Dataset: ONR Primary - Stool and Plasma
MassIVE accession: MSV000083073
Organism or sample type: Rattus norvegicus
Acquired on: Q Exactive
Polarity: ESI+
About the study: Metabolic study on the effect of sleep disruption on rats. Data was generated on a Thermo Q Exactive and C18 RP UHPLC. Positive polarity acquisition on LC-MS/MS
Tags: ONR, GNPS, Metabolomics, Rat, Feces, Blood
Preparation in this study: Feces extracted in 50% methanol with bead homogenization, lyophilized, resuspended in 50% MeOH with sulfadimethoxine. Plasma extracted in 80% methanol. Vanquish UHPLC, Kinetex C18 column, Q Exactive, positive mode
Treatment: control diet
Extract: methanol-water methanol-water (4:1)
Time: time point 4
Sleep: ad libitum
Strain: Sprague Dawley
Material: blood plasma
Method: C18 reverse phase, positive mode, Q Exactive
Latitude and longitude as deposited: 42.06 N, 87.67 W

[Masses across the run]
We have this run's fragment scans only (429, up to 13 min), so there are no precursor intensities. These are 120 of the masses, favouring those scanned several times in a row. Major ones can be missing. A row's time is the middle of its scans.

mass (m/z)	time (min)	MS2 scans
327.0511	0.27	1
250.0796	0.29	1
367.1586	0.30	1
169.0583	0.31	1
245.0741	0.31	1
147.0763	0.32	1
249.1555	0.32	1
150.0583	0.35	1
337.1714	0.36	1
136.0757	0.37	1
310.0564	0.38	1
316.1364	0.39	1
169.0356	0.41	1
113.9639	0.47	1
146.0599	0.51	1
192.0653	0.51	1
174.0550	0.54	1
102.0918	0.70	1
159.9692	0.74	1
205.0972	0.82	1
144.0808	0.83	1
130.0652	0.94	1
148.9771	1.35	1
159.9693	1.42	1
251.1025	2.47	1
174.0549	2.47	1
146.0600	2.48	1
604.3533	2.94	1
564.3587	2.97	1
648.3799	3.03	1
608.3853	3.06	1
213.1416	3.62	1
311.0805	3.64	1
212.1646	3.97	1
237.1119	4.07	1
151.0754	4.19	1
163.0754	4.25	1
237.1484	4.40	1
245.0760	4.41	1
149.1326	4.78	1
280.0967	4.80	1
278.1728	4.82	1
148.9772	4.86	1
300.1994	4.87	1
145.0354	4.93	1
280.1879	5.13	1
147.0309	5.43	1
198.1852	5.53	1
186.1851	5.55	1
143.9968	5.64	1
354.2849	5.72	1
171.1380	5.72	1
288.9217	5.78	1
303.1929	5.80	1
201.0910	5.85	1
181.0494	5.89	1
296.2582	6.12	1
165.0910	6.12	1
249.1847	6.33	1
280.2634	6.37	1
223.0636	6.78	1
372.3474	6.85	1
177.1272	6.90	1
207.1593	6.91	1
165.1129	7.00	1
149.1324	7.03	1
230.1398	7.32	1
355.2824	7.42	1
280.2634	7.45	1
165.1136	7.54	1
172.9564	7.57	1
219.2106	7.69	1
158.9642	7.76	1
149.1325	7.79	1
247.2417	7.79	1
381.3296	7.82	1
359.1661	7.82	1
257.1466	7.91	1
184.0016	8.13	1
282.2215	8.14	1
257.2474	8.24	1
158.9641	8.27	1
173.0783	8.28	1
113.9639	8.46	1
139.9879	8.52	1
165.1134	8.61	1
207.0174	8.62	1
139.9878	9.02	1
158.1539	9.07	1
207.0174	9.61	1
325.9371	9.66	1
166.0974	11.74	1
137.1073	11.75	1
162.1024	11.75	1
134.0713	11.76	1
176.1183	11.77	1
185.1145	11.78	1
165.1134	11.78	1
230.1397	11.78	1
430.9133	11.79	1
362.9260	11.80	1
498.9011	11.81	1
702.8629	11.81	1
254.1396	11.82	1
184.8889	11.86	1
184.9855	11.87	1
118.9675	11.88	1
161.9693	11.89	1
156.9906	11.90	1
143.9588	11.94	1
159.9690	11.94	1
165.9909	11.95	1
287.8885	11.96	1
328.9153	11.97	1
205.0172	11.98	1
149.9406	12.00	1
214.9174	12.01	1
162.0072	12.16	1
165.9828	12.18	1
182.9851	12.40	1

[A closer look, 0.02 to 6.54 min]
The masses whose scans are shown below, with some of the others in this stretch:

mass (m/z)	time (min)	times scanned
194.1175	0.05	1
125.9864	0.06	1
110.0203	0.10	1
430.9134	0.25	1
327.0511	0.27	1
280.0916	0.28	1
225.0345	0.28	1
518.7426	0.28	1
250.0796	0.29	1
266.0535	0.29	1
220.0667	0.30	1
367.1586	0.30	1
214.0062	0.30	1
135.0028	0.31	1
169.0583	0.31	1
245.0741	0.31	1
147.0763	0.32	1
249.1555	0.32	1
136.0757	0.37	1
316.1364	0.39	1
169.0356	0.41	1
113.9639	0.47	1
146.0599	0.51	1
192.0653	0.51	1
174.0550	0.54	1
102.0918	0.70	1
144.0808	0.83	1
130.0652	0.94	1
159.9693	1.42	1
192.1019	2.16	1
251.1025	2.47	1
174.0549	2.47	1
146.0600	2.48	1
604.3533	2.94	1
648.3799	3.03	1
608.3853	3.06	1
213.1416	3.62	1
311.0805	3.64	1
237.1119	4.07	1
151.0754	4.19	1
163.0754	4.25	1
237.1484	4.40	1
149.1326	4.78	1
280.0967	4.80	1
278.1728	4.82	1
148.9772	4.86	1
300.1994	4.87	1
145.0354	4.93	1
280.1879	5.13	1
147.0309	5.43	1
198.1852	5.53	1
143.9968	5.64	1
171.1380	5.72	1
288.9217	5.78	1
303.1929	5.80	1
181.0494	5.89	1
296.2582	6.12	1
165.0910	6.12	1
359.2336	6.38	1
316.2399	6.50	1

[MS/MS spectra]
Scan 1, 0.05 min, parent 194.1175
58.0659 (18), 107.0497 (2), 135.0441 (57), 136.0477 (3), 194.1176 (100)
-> [M]+ of C11H16NO2; best candidate, uncertain: (4-carboxyphenyl)methyl-trimethylazanium, C[N+](C)(C)Cc1ccc(C(=O)O)cc1. Estimated probability 0.58.
Annotated peaks:
- 194.1176 C11H16NO2+ precursor
- 135.0441 C8H7O2+ loss of C3H9N
- 58.0659 C3H8N+ loss of C8H8O2
Candidates for C11H16NO2 [M]+, with the chance of each:
- (4-carboxyphenyl)methyl-trimethylazanium, C[N+](C)(C)Cc1ccc(C(=O)O)cc1, p=0.58
- (3-carboxyphenyl)methyl-trimethylazanium, C[N+](C)(C)Cc1cccc(C(=O)O)c1, p=0.06
- other, p=0.36

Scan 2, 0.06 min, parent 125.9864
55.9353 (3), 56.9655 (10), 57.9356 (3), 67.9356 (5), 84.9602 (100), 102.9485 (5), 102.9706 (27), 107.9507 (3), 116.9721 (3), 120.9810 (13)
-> Reads as inorganic or metal-containing ion. Estimated probability 0.80.

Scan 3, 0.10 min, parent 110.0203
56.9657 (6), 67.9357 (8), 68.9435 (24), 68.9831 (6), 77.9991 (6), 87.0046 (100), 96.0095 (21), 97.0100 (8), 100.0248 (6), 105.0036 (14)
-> Reads as inorganic or metal-containing ion. A better scan would help confirm this. Estimated probability 0.90.

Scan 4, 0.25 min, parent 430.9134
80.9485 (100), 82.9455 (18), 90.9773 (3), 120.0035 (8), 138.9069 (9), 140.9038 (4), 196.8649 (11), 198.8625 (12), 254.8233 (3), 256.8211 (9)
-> Reads as salt cluster ion. Estimated probability 0.80.

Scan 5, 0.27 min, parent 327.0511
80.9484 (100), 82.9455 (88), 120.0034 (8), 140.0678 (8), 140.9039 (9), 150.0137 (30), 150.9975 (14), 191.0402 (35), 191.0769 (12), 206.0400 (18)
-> Reads as inorganic or metal-containing ion. Estimated probability 0.80.

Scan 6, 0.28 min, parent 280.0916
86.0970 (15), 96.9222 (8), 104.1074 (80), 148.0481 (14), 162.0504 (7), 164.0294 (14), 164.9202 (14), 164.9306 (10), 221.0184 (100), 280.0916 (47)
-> Likely Glycero-3-phosphocholine, C[N+](C)(C)CCOP(=O)([O-])OCC(O)CO (C8H20NO6P, [M+Na]+). Estimated probability 0.86.
Annotated peaks:
- 280.0916 C8H20NNaO6P+ precursor
- 221.0184 C5H11NaO6P+ (piece *CCOP(=O)([O-])OCC(O)CO)
- 104.1074 C5H14NO+ choline
- 86.0970 C5H12N+ loss of C3H8NaO6P
Candidates for C8H20NO6P [M+Na]+, with the chance of each:
- Glycero-3-phosphocholine, C[N+](C)(C)CCOP(=O)([O-])OCC(O)CO, p=0.86
- beta-glycerylphosphocholine, C[N+](C)(C)CCOP(=O)([O-])OC(CO)CO, p=0.03
- other, p=0.11

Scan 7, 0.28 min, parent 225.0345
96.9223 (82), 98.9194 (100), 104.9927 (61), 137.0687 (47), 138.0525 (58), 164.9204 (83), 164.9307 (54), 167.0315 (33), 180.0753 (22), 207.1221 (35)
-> Reads as inorganic or metal-containing ion. A better scan would help confirm this. Estimated probability 0.78.

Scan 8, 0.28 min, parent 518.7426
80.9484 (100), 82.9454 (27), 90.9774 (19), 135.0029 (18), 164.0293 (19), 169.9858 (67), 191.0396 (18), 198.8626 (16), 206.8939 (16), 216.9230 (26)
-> Reads as inorganic or metal-containing ion. Estimated probability 0.80.

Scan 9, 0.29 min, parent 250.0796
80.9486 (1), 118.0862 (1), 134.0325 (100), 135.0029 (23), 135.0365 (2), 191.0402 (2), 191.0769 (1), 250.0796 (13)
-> [M+Na]+ of C9H13N3O4; a weak lead is Deoxycytidine, N=c1ccn(C2CC(O)C(CO)O2)c(O)n1 or something close to it. Estimated probability 0.56.
Annotated peaks:
- 250.0796 C9H13N3NaO4+ precursor
- 134.0325 C4H5N3NaO+ loss of C5H8O3
Candidates for C9H13N3O4 [M+Na]+, with the chance of each:
- Deoxycytidine, N=c1ccn(C2CC(O)C(CO)O2)c(O)n1, p=0.49
- other, p=0.51

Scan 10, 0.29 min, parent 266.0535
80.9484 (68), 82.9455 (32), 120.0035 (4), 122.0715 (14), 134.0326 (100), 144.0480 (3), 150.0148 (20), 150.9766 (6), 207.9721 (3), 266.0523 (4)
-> Appears at about the same time as scan 9, and the two masses fit one molecule, C9H13N3O4, as [M+Na]+ there and [M+K]+ here. The ion is then C9H13KN3O4+.

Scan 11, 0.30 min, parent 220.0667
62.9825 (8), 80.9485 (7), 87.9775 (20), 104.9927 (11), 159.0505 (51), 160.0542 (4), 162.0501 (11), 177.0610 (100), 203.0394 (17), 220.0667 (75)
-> Neutral losses: NH3 to 203.0394, HNCO to 177.0610.

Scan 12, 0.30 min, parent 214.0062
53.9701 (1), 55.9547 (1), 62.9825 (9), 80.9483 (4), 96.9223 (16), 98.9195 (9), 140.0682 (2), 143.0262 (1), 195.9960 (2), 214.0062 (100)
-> Reads as inorganic or metal-containing ion. Estimated probability 0.80.

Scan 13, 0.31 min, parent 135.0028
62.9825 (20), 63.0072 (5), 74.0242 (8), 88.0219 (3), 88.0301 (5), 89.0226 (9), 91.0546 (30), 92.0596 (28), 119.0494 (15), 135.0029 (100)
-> Not annotated.

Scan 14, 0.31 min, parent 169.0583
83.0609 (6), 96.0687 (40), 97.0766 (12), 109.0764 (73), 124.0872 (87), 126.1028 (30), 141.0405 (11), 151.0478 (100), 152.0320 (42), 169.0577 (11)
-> C5H10N2O3, seen as [M+Na]+; assigned to Glutamine, NC(=O)CCC(N)C(=O)O. Estimated probability 0.93.
Annotated peaks:
- 169.0577 C5H10N2NaO3+ precursor
- 152.0320 C5H7NNaO3+ loss of NH3
- 151.0478 C5H8N2NaO2+ loss of H2O
- 83.0609 C4H7N2+ loss of CH3NaO3
Candidates for C5H10N2O3 [M+Na]+, with the chance of each:
- Glutamine, NC(=O)CCC(N)C(=O)O, p=0.93
- other, p=0.07

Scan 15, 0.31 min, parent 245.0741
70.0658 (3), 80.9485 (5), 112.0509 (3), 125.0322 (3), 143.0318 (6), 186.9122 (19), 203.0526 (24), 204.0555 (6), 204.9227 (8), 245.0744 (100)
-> Likely formula C7H14N2O6 ([M+Na]+, ion C7H14N2NaO6+). Estimated probability 0.82.
Annotated peaks:
- 245.0744 C7H14N2NaO6+ precursor
- 203.0526 C6H12NaO6+ loss of CH2N2
- 143.0318 C4H8NaO4+ loss of C3H6N2O2
- 125.0322 C3H6N2NaO2+ loss of C4H8O4
- 70.0658 C4H8N+ loss of C3H6NNaO6
Candidates for C7H14N2O6 [M+Na]+, with the chance of each:
- Antibiotic SF 1933, NC(=O)NC(C=O)C(O)C(O)C(O)CO, p=0.08
- [(2S,3R,4R,5R)-2,3,4,5,6-pentahydroxyhexylidene]urea, NC(=O)N=CC(O)C(O)C(O)C(O)CO, p=0.04
- other, p=0.88

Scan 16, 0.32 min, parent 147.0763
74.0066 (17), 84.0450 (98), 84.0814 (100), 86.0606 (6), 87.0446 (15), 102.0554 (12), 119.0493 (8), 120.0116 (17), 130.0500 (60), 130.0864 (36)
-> Comes out with scan 14, and the two masses fit one molecule, C5H10N2O3, as [M+Na]+ there and [M+H]+ here. The ion is then C5H11N2O3+.
Annotated peaks:
- 130.0500 C5H8NO3+ loss of NH3
- 102.0554 C4H8NO2+ loss of CH3NO
- 87.0446 C4H7O2+ loss of CH4N2O
- 86.0606 C4H8NO+ loss of CH3NO2
- 84.0450 C4H6NO+ loss of CH5NO2

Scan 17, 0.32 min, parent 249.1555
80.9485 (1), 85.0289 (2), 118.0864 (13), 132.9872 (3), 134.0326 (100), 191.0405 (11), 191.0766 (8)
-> Ion formula probably C9H21N4O4+. Another ion of the same compound would help confirm this. Estimated probability 0.69.
Annotated peaks:
- 118.0864 C5H12NO2+ loss of C4H9N3O2

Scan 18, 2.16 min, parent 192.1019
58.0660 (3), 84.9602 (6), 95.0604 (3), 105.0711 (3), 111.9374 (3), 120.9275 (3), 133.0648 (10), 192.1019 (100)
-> The ion is C11H14NO2+.

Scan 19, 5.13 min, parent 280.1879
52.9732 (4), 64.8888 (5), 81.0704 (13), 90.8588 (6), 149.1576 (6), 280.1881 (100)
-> The ion is C14H27NNaO3+. Another ion of the same compound would help confirm this.

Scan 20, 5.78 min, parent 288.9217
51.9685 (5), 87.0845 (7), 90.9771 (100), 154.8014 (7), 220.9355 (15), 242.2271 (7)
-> Reads as inorganic or metal-containing ion. Estimated probability 0.65.

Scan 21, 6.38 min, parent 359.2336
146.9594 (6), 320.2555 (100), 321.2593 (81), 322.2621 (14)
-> Ion formula probably C24H32NaO+. Another ion of the same compound would help confirm this. Some main peaks are unassigned, so the spectrum may be mixed.

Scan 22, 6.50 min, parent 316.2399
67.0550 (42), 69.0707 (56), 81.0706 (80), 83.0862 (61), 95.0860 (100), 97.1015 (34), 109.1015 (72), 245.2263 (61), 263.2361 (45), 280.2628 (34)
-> Neutral losses: HCl to 280.2628. By mass alone: 109.1015 C8H13+, 97.1015 C7H13+, 95.0860 C7H11+.

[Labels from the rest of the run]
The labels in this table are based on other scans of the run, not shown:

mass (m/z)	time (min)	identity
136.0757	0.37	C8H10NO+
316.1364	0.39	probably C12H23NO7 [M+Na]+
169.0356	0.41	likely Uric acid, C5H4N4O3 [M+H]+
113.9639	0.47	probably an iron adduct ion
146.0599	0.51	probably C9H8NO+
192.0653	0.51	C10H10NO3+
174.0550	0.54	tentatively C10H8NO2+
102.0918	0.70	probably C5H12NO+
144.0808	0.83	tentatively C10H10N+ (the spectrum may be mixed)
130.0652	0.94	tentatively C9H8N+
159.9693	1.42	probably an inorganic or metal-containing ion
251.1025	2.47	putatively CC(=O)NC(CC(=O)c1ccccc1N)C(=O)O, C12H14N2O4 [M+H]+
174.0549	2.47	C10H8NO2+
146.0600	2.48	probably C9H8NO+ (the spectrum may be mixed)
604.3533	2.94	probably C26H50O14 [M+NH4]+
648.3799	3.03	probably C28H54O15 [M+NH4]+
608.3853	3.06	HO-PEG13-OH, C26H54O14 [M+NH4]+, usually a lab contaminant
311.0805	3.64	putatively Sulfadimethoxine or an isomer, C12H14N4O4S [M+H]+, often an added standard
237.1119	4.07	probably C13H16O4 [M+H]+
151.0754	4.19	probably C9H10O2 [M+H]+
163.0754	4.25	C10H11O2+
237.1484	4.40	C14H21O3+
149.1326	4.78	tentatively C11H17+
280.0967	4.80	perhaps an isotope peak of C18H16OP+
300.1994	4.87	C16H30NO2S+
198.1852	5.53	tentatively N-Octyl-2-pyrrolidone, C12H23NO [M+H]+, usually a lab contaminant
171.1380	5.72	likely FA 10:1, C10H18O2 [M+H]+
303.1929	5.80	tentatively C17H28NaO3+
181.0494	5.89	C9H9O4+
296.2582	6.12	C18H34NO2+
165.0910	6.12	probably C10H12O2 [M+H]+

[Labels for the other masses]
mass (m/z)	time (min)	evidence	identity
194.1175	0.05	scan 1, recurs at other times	tentatively (4-carboxyphenyl)methyl-trimethylazanium, C11H16NO2 [M]+, usually a lab contaminant (perhaps background, or a peak's tail)
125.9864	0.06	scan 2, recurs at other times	probably an inorganic or metal-containing ion (perhaps background, or a peak's tail)
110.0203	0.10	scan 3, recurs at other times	probably an inorganic or metal-containing ion (perhaps background, or a peak's tail)
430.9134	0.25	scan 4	probably a salt cluster ion
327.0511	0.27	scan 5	probably an inorganic or metal-containing ion
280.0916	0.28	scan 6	likely Glycero-3-phosphocholine, C8H20NO6P [M+Na]+
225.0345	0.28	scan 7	probably an inorganic or metal-containing ion
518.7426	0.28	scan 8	probably an inorganic or metal-containing ion
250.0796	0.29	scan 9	tentatively Deoxycytidine or an isomer, C9H13N3O4 [M+Na]+
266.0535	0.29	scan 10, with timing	probably [M+K]+ of the molecule that gives 250.0796 (tentatively Deoxycytidine or an isomer)
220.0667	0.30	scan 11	unknown
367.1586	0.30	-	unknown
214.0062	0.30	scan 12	probably an inorganic or metal-containing ion
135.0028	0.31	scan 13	unknown
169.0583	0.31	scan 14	Glutamine, C5H10N2O3 [M+Na]+
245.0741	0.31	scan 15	probably C7H14N2O6 [M+Na]+
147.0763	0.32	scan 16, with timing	probably [M+H]+ of the molecule that gives 169.0583 (Glutamine)
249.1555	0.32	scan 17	tentatively C9H21N4O4+
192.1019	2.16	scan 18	probably C11H14NO2+
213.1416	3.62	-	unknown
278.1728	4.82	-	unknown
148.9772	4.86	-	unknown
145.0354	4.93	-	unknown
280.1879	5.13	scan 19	probably C14H27NNaO3+
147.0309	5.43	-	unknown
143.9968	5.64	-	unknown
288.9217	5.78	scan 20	probably an inorganic or metal-containing ion
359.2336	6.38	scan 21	tentatively C24H32NaO+ (the spectrum may be mixed)
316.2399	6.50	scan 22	unknown

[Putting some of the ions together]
- At 0.29 min, 2 masses probably come from one molecule, tentatively Deoxycytidine or an isomer (C9H13N3O4): 250.0796 [M+Na]+ and 266.0535 [M+K]+.
- At 0.31 min, 2 masses probably come from one molecule, Glutamine (C5H10N2O3): 169.0583 [M+Na]+ and 147.0763 [M+H]+.